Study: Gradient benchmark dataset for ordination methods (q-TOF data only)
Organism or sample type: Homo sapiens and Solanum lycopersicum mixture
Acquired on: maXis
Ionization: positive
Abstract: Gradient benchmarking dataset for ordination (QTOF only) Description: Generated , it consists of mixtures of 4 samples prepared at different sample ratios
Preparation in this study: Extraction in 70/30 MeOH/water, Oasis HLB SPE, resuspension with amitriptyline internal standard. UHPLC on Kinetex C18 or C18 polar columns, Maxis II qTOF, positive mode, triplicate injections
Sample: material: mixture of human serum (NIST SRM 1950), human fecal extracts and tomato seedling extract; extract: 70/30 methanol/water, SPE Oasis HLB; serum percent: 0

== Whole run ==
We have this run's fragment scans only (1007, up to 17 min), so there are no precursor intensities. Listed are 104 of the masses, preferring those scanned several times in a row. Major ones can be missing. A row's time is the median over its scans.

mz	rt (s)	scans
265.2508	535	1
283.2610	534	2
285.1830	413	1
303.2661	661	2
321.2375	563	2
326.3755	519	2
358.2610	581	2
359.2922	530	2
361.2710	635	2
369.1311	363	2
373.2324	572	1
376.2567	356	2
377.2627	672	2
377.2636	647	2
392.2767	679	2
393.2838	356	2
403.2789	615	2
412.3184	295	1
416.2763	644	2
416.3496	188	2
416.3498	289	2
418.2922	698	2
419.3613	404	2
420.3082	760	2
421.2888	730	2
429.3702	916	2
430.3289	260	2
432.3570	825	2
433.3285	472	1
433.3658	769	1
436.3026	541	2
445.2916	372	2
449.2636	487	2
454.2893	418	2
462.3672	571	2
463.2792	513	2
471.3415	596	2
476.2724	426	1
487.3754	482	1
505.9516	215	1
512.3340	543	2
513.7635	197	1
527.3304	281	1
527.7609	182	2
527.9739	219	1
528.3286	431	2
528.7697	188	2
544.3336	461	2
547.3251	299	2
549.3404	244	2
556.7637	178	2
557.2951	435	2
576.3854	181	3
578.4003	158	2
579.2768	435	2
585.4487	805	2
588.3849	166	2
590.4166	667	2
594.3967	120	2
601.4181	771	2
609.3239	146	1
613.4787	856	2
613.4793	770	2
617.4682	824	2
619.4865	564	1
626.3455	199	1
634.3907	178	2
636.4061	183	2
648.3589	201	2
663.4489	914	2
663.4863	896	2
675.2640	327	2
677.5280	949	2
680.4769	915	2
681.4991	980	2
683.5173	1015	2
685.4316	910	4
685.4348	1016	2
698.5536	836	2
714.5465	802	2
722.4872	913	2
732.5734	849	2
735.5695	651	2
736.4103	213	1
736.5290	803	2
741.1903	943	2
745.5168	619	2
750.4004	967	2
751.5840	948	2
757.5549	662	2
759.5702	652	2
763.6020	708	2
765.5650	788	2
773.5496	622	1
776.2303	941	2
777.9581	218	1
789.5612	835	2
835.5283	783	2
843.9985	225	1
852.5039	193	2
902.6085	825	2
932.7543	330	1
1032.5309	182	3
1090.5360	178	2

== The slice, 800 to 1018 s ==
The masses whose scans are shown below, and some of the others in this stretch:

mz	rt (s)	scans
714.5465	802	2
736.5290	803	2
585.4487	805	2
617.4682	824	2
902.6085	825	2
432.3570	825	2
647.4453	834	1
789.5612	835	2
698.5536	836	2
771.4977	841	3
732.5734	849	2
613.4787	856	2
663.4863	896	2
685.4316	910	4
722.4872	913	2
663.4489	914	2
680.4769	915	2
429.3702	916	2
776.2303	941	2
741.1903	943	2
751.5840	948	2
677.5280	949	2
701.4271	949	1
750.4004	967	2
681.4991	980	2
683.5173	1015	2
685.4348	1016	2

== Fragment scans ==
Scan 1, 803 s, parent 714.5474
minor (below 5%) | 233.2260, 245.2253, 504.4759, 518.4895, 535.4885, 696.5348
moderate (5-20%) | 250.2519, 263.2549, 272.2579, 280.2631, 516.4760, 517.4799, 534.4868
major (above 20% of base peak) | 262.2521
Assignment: Likely formula C40H75NO9 ([M+H]+, ion C40H76NO9+). Confidence 0.99. Likely class: Sphingolipids.
Peaks:
  233.2260: C17H29+
  250.2519: C17H32N+
  262.2521: C18H32N+
  272.2579: C16H34NO2+
  280.2631: C18H34NO+
  516.4760: C34H62NO2+
  534.4868: C34H64NO3+

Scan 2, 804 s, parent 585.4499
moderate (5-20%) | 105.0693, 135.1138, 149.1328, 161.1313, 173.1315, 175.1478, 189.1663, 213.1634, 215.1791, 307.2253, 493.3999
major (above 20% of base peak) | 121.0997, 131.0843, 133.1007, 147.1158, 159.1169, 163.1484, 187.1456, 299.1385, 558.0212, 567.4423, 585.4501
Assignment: Composition C37H61O5+; not identified further.

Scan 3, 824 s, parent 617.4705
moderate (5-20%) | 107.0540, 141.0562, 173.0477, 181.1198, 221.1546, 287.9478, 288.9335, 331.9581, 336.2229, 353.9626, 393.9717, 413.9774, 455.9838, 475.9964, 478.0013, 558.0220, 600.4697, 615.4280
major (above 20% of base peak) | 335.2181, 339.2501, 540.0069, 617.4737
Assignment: Best ion formula, uncertain: C36H66NaO6+. This scan alone may not settle the call.

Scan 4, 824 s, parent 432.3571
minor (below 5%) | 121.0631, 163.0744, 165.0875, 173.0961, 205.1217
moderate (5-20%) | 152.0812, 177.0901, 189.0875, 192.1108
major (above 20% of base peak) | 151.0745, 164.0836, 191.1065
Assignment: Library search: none. Candidate ion formulas, none certain: C24H51NO3P+, score 0.21. Fragments with one fitting formula: 152.0812 C7H10N3O+.

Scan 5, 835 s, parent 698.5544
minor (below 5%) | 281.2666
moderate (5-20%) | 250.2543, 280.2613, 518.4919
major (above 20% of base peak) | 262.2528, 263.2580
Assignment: Best ion formula, uncertain: C40H76NO8+. This scan alone may not settle the call. Confidence 0.61.
Peaks:
  262.2528: C18H32N+
  518.4919: C34H64NO2+

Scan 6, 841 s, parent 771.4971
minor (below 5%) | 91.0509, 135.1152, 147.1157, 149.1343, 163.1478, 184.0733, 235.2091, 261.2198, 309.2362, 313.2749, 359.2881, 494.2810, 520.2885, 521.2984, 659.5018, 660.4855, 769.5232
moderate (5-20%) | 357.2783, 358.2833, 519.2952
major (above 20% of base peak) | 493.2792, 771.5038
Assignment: Best ion formula, uncertain: C43H72NaO10+. Confidence 0.52.
Peaks:
  147.1157: C11H15+
  163.1478: C12H19+
  261.2198: C18H29O+
  357.2783: C24H37O2+
  493.2792: C27H41O8+
  519.2952: C29H43O8+
  771.5038: precursor

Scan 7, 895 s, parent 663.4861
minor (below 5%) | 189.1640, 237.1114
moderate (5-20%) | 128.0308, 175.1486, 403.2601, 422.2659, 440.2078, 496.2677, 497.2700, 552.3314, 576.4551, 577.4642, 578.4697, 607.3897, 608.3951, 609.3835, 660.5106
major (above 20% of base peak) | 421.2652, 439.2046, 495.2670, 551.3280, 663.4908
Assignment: Best ion formula, uncertain: C36H68N2NaO7+. Some main peaks are unassigned, so the spectrum may be mixed.

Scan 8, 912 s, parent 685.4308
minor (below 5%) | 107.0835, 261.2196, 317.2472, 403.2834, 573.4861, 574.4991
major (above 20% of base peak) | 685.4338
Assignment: Composition C42H63NaO4P+; not identified further. Another ion of the same compound would help confirm this.

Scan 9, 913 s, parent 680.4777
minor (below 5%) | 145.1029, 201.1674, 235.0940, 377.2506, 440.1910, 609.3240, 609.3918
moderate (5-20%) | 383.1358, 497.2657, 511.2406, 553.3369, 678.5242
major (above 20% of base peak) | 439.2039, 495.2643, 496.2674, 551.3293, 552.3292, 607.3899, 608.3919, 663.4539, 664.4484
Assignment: Best ion formula, uncertain: C42H67NO4P+. Confidence 0.86. Likely class: Organic phosphoric acids and derivatives.
Peaks:
  495.2643: C30H40O4P+
  607.3899: C38H56O4P+ loss of C4H11N
  663.4539: C42H64O4P+ loss of NH3
  664.4484: C41H63NO4P+ loss of CH4

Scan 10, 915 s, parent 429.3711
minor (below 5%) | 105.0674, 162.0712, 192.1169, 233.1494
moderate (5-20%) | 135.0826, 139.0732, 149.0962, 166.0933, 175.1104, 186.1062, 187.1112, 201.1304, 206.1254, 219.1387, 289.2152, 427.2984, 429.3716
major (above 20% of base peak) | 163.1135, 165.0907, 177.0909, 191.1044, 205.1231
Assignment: Best ion formula, uncertain: C29H49O2+. This scan alone may not settle the call. Confidence 0.85.
Peaks:
  149.0962: C10H13O+
  165.0907: C10H13O2+
  175.1104: C12H15O+
  177.0909: C11H13O2+
  187.1112: C13H15O+
  289.2152: C19H29O2+
  429.3716: precursor
Structure candidates for C29H48O2 [M+H]+, most likely first:
  C=C(C)CCCC(C)CCCC(C)CCCC1(C)CCc2c(C)c(O)c(C)c(C)c2O1 (0.28)
  something else (0.72)

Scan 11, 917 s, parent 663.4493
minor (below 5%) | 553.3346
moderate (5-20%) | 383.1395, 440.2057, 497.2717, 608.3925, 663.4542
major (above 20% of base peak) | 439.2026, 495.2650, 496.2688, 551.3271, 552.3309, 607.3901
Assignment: [M+H]+, C42H63O4P, c1c(C(C)(C)C)ccc(OP(=O)(Oc2ccc(C(C)(C)C)cc2C(C)(C)C)Oc2ccc(C(C)(C)C)cc2C(C)(C)C)c1C(C)(C)C, Tris(2,4-di-tert-butylphenyl)phosphate [level 2]. Belongs to Organic phosphoric acids and derivatives.
Peaks:
  383.1395: C22H24O4P+
  439.2026: C26H32O4P+
  495.2650: C30H40O4P+
  551.3271: C34H48O4P+
  607.3901: C38H56O4P+ loss of C4H8
  663.4542: precursor

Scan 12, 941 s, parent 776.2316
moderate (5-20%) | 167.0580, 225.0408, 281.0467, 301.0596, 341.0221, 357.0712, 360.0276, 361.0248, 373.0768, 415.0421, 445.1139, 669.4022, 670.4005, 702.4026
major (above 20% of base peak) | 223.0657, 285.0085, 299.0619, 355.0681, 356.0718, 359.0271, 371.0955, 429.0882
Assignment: Reads as siloxane background ion. Confidence 0.95.

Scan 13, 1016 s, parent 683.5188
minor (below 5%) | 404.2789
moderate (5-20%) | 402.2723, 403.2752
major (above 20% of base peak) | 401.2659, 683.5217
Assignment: Likely formula C41H72O6 ([M+Na]+, ion C41H72NaO6+). This scan alone may not settle the call. Confidence 0.72.
Peaks:
  401.2659: C23H38NaO4+
  683.5217: precursor

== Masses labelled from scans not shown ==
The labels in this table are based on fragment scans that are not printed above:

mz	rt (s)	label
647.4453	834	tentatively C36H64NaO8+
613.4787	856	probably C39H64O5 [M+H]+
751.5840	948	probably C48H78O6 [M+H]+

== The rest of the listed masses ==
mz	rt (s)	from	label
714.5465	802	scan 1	probably C40H75NO9 [M+H]+
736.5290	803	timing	probably [M+Na]+ of the molecule that gives 714.5465 (C40H75NO9)
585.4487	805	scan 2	probably C37H61O5+
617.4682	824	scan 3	tentatively C36H66NaO6+
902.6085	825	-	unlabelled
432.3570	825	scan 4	unlabelled
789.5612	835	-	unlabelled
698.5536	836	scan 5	tentatively C40H76NO8+
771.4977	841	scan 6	tentatively C43H72NaO10+
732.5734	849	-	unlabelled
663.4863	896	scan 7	tentatively C36H68N2NaO7+ (the spectrum may be mixed)
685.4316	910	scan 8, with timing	probably [M+Na]+ of the molecule that gives 663.4489 (putatively Tris(2,4-di-tert-butylphenyl)phosphate), usually a lab contaminant
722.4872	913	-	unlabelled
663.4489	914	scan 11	putatively Tris(2,4-di-tert-butylphenyl)phosphate, C42H63O4P [M+H]+, usually a lab contaminant
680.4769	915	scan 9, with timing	probably [M+NH4]+ of the molecule that gives 663.4489 (putatively Tris(2,4-di-tert-butylphenyl)phosphate), usually a lab contaminant
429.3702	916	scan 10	tentatively C29H49O2+
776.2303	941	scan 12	probably a siloxane background ion
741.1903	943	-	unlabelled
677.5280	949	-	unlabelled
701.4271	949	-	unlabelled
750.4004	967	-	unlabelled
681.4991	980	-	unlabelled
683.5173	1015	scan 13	probably C41H72O6 [M+Na]+
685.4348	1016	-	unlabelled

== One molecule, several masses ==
- At 802 s, 2 masses probably come from one molecule, C40H75NO9: 714.5465 [M+H]+ and 736.5290 [M+Na]+.
- At 914 s, 3 masses probably come from one molecule, putatively Tris(2,4-di-tert-butylphenyl)phosphate (C42H63O4P), usually a lab contaminant: 663.4489 [M+H]+, 685.4316 [M+Na]+ and 680.4769 [M+NH4]+.